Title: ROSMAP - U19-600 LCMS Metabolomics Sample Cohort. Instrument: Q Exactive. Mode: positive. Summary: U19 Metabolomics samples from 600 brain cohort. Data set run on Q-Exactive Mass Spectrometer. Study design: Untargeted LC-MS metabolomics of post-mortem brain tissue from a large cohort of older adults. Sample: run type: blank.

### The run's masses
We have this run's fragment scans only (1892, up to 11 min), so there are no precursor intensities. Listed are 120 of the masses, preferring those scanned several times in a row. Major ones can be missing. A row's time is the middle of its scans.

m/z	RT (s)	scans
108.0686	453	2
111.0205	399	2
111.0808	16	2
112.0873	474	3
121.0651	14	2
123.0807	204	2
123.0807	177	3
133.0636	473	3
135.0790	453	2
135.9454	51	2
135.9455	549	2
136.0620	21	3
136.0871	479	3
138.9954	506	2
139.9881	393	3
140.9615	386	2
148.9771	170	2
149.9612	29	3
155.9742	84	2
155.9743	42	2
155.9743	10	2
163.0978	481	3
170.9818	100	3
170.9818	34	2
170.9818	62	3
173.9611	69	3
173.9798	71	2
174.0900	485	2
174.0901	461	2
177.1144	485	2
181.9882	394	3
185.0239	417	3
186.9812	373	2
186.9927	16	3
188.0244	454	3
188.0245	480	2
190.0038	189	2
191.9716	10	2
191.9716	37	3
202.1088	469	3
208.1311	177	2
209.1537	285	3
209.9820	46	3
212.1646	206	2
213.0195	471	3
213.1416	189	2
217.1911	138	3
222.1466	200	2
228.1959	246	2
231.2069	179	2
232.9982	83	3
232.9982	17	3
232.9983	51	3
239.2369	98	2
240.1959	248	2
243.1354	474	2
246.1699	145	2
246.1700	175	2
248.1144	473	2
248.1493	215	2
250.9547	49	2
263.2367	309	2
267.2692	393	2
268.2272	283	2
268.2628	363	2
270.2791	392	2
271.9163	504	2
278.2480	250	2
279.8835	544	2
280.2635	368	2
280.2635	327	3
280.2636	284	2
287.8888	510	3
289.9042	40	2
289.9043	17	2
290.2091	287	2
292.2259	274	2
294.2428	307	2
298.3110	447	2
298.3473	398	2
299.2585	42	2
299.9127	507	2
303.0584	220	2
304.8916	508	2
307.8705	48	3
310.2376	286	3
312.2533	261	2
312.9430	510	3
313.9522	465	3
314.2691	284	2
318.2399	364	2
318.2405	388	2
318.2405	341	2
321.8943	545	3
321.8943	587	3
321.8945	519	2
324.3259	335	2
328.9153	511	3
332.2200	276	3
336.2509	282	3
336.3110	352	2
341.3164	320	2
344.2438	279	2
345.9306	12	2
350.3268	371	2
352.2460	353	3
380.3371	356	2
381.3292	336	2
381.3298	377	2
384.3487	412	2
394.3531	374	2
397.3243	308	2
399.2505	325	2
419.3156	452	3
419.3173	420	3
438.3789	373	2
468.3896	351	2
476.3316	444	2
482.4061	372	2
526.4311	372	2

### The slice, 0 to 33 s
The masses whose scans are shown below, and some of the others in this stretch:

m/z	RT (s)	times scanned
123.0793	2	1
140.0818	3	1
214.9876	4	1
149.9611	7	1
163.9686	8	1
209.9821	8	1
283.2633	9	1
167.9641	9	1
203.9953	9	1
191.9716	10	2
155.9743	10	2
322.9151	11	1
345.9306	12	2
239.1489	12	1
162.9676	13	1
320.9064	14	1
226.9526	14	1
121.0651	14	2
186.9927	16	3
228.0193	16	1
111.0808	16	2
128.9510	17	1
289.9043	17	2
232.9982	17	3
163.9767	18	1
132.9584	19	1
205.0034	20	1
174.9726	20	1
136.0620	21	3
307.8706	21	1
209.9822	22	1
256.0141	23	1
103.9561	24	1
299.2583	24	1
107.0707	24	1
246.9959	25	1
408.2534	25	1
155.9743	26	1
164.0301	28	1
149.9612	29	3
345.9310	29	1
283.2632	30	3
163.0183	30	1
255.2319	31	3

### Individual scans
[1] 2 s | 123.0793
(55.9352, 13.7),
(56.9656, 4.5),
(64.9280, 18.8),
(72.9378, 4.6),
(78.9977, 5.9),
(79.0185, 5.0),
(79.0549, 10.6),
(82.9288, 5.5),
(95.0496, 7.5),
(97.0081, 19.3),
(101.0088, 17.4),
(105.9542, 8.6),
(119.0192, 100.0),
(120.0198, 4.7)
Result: Small ions: 95.0496 C6H7O+, 79.0549 C6H7+, 79.0185 C5H3O+.

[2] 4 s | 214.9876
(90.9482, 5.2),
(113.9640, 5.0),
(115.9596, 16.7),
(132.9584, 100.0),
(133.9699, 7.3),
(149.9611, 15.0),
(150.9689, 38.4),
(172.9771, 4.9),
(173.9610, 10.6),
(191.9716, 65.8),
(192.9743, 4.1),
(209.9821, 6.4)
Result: Likely inorganic or metal-containing ion.

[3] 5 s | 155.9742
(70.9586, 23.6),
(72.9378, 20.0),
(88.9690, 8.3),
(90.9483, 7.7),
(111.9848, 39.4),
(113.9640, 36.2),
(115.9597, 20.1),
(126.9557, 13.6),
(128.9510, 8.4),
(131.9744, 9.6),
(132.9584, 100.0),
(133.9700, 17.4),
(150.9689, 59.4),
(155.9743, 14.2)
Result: Likely inorganic or metal-containing ion.

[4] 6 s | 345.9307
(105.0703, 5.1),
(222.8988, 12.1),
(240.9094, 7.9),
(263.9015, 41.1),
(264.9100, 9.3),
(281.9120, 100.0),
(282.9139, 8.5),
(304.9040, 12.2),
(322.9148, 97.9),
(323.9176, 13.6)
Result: Likely inorganic or metal-containing ion.

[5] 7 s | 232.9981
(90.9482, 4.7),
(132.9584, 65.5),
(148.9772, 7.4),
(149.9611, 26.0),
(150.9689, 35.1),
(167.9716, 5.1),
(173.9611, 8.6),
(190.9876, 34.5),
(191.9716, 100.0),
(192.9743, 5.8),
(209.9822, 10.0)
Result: Likely inorganic or metal-containing ion.

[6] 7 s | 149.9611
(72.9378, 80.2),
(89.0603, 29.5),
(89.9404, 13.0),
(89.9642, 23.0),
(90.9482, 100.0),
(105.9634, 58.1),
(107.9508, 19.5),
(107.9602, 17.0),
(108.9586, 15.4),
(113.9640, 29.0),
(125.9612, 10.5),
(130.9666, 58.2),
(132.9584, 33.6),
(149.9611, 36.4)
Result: Likely inorganic or metal-containing ion.

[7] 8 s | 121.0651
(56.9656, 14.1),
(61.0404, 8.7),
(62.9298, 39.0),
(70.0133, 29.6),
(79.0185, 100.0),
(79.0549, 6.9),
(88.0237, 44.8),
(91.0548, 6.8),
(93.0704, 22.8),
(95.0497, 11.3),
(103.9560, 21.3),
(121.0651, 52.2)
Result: Ion formula C8H9O+; adduct and structure open.

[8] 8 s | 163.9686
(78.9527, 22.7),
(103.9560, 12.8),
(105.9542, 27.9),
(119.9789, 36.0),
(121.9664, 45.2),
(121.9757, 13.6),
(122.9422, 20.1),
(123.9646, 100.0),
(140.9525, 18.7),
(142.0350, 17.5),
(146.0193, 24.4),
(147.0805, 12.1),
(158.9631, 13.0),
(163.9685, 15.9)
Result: Likely inorganic or metal-containing ion.

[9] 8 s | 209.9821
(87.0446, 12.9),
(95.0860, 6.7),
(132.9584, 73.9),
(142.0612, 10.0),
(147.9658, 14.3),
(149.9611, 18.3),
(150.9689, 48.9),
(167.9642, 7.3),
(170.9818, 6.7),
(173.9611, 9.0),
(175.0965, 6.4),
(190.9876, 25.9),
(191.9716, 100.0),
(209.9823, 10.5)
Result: Likely inorganic or metal-containing ion.

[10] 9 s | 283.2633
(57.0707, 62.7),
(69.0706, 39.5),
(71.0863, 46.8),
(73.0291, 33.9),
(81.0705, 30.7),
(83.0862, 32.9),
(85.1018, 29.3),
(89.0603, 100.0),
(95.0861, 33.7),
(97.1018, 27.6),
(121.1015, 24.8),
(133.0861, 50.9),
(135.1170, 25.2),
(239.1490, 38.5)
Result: Ion formula C18H35O2+; adduct and structure open.
Peak formulas, by exact mass:
  57.0707 = C4H9+
  69.0706 = C5H9+
  71.0863 = C5H11+
  73.0291 = C3H5O2+
  81.0705 = C6H9+
  83.0862 = C6H11+
  85.1018 = C6H13+
  95.0861 = C7H11+
  97.1018 = C7H13+
  121.1015 = C9H13+
  135.1170 = C10H15+

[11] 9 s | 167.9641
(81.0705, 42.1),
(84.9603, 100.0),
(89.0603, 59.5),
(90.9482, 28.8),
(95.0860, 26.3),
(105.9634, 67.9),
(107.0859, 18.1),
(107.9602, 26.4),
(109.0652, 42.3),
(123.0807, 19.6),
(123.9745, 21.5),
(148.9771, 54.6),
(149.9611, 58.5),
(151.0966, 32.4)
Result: Precursor loses CO2 to 123.9745.

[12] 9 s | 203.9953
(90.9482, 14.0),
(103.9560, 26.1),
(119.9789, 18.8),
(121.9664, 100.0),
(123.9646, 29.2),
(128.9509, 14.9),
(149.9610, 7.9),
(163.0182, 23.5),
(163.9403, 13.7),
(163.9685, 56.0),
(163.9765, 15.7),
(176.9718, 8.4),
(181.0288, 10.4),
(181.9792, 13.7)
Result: Likely inorganic or metal-containing ion.

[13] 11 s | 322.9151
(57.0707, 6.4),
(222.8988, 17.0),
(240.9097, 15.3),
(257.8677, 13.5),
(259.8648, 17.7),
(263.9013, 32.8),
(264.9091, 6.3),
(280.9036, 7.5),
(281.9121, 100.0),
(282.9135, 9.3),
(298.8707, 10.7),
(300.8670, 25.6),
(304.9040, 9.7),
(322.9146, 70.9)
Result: Likely inorganic or metal-containing ion.

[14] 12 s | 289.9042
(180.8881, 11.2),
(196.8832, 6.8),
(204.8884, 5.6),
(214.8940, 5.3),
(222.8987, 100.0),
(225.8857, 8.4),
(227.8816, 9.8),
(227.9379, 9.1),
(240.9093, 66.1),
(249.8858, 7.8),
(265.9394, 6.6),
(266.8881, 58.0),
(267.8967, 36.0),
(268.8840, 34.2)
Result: Likely inorganic or metal-containing ion.

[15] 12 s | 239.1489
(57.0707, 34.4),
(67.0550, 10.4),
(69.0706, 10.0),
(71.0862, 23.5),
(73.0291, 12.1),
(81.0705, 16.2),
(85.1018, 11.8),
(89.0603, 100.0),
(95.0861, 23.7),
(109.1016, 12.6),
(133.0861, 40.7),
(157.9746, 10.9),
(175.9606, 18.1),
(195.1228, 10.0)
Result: [M+H]+ of C10H22O6, probably pentaethylene glycol, OCCOCCOCCOCCOCCO.
Peak formulas, by exact mass:
  57.0707 = C4H9+
  67.0550 = C5H7+
  69.0706 = C5H9+
  71.0862 = C5H11+
  73.0291 = C3H5O2+
  81.0705 = C6H9+
  85.1018 = C6H13+
  89.0603 = C4H9O2+ (piece *CCOCCO)
  95.0861 = C7H11+
  109.1016 = C8H13+
  133.0861 = C6H13O3+ (piece *CCOCCOCCO)
  195.1228 = C8H19O5+ (C2H4O lost)
Structure candidates for C10H22O6 [M+H]+, most likely first:
  pentaethylene glycol, OCCOCCOCCOCCOCCO 76%
  none of these 24%

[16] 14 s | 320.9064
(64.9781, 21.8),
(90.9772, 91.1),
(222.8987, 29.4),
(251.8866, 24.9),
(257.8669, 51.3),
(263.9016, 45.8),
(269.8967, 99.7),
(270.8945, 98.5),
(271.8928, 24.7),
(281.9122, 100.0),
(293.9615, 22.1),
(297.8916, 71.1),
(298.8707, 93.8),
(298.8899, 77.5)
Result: Likely inorganic or metal-containing ion.

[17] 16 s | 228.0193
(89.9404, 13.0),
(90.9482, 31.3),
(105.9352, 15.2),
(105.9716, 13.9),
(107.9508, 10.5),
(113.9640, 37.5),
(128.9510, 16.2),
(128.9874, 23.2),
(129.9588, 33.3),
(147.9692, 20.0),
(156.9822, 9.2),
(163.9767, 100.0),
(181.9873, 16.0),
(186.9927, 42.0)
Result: Likely inorganic or metal-containing ion.

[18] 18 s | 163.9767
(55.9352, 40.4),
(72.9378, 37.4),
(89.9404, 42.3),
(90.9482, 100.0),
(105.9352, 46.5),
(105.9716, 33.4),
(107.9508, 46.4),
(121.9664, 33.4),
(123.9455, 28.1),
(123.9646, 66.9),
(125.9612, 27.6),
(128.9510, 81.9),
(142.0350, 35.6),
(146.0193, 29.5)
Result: Likely inorganic or metal-containing ion.

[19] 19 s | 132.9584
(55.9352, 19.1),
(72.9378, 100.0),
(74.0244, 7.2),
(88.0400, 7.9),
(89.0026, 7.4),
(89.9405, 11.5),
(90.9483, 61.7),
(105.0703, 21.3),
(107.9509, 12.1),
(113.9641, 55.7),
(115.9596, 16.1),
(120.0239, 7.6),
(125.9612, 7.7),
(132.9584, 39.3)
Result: Likely inorganic or metal-containing ion.

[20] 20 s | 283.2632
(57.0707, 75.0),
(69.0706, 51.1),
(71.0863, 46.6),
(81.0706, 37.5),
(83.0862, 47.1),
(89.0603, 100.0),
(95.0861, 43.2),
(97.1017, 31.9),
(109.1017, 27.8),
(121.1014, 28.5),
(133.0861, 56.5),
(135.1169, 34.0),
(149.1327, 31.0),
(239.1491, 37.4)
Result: Ion formula C18H35O2+; adduct and structure open.
Peak formulas, by exact mass:
  57.0707 = C4H9+
  69.0706 = C5H9+
  71.0863 = C5H11+
  81.0706 = C6H9+
  83.0862 = C6H11+
  95.0861 = C7H11+
  97.1017 = C7H13+
  109.1017 = C8H13+
  121.1014 = C9H13+
  135.1169 = C10H15+
  149.1327 = C11H17+

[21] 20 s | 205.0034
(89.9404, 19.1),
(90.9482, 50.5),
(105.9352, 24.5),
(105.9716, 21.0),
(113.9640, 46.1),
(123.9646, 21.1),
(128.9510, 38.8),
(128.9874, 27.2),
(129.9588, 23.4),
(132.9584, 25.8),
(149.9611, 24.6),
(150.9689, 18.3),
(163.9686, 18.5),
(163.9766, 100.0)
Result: Likely inorganic or metal-containing ion.

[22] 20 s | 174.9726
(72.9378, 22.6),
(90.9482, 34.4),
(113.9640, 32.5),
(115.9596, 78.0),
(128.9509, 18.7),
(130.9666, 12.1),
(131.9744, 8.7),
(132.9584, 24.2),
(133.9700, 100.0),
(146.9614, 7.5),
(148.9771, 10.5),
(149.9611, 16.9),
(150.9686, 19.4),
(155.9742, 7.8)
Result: Likely inorganic or metal-containing ion.

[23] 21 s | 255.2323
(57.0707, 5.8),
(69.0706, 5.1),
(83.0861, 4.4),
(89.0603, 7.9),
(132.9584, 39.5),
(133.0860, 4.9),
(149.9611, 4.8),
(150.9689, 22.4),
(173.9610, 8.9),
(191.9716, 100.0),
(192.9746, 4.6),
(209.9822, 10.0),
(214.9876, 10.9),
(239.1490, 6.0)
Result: Ion formula C16H31O2+; adduct and structure open. Much of the strong signal is not assigned to this ion.

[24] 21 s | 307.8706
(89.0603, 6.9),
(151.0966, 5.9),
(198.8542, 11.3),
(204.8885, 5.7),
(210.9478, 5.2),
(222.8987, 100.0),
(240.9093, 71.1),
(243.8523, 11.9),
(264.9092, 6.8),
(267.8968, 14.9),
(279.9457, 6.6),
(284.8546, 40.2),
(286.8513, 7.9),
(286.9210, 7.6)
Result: Likely inorganic or metal-containing ion.

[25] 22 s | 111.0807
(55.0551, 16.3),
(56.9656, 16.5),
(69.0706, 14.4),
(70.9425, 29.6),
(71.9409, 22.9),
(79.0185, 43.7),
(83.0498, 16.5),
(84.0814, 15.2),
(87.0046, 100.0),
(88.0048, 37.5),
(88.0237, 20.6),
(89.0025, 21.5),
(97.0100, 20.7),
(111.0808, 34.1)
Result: Precursor loses C2H4 to 83.0498, C2H2O to 69.0706. Small ions: 83.0498 C5H7O+, 69.0706 C5H9+.

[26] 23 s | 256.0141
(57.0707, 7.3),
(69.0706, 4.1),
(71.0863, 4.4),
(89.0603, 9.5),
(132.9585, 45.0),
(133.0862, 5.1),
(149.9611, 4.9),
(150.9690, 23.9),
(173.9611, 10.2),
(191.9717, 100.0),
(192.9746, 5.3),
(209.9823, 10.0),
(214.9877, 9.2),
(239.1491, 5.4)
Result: Likely inorganic or metal-containing ion.

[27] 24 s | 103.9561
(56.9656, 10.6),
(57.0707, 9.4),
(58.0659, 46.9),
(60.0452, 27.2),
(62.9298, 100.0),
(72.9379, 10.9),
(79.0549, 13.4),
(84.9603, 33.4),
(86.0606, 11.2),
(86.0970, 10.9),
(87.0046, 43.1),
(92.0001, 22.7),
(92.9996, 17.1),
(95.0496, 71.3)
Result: No annotation.

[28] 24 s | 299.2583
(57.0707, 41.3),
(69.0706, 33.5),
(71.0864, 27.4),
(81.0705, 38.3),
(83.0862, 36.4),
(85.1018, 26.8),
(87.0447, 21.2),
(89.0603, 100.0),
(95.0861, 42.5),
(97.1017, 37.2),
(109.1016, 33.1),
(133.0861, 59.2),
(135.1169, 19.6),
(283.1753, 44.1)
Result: Ion formula C18H35O3+; adduct and structure open.
Peak formulas, by exact mass:
  57.0707 = C4H9+
  69.0706 = C5H9+
  71.0864 = C5H11+
  81.0705 = C6H9+
  83.0862 = C6H11+
  85.1018 = C6H13+
  87.0447 = C4H7O2+
  95.0861 = C7H11+
  97.1017 = C7H13+
  109.1016 = C8H13+
  135.1169 = C10H15+

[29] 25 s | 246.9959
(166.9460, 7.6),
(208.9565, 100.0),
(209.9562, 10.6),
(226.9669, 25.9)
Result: Likely inorganic or metal-containing ion.

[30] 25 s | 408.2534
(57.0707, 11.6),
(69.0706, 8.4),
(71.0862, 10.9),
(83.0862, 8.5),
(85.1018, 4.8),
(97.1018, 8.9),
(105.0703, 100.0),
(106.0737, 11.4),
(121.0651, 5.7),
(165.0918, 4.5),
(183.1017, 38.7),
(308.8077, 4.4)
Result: Tentative composition C26H34NO3+.
Peak formulas, by exact mass:
  57.0707 = C4H9+
  69.0706 = C5H9+
  71.0862 = C5H11+
  83.0862 = C6H11+
  85.1018 = C6H13+
  97.1018 = C7H13+
  105.0703 = C8H9+
  121.0651 = C8H9O+
  165.0918 = C10H13O2+
  183.1017 = C10H15O3+

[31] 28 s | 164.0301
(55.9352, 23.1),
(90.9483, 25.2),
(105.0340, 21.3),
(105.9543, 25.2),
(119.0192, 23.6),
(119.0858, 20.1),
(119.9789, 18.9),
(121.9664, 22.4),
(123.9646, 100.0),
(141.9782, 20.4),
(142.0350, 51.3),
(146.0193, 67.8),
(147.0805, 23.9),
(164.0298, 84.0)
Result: Precursor loses H2O to 146.0193.

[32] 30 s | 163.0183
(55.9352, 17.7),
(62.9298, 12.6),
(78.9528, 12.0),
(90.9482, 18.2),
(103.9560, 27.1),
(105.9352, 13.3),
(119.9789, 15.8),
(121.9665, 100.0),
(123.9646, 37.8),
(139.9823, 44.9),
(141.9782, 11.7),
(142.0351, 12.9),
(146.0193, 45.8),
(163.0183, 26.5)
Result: Likely inorganic or metal-containing ion.

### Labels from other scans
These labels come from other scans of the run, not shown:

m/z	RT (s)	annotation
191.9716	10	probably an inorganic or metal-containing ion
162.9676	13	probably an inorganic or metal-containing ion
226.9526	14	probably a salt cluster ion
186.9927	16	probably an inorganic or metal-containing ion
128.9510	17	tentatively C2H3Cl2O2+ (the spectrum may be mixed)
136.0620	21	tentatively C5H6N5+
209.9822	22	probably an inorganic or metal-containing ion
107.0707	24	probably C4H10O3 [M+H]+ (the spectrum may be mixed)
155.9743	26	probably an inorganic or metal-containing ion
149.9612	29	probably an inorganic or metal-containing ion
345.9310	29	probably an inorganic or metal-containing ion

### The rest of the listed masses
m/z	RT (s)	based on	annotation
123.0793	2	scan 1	no label
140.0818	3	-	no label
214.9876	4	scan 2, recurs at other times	probably an inorganic or metal-containing ion (perhaps background, or a peak's tail)
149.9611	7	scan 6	probably an inorganic or metal-containing ion
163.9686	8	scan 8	probably an inorganic or metal-containing ion
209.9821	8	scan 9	probably an inorganic or metal-containing ion
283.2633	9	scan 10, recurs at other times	C18H35O2+ (perhaps background, or a peak's tail)
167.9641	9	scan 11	no label
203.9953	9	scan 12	probably an inorganic or metal-containing ion
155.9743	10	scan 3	probably an inorganic or metal-containing ion
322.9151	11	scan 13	probably an inorganic or metal-containing ion
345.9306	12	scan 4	probably an inorganic or metal-containing ion
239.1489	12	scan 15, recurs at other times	likely pentaethylene glycol, C10H22O6 [M+H]+, usually a lab contaminant (perhaps background, or a peak's tail)
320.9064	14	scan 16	probably an inorganic or metal-containing ion
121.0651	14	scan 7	probably C8H9O+
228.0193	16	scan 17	probably an inorganic or metal-containing ion
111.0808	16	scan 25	no label
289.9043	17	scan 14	probably an inorganic or metal-containing ion
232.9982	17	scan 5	probably an inorganic or metal-containing ion
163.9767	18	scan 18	probably an inorganic or metal-containing ion
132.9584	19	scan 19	probably an inorganic or metal-containing ion
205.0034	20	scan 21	probably an inorganic or metal-containing ion
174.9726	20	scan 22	probably an inorganic or metal-containing ion
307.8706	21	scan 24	probably an inorganic or metal-containing ion
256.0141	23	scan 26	probably an inorganic or metal-containing ion
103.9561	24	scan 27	no label
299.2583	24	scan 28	C18H35O3+
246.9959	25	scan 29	probably an inorganic or metal-containing ion
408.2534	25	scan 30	tentatively C26H34NO3+
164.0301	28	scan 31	no label
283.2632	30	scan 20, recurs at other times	C18H35O2+ (perhaps background, or a peak's tail)
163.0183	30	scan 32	probably an inorganic or metal-containing ion
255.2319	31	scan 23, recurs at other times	probably C16H31O2+ (the spectrum may be mixed) (perhaps background, or a peak's tail)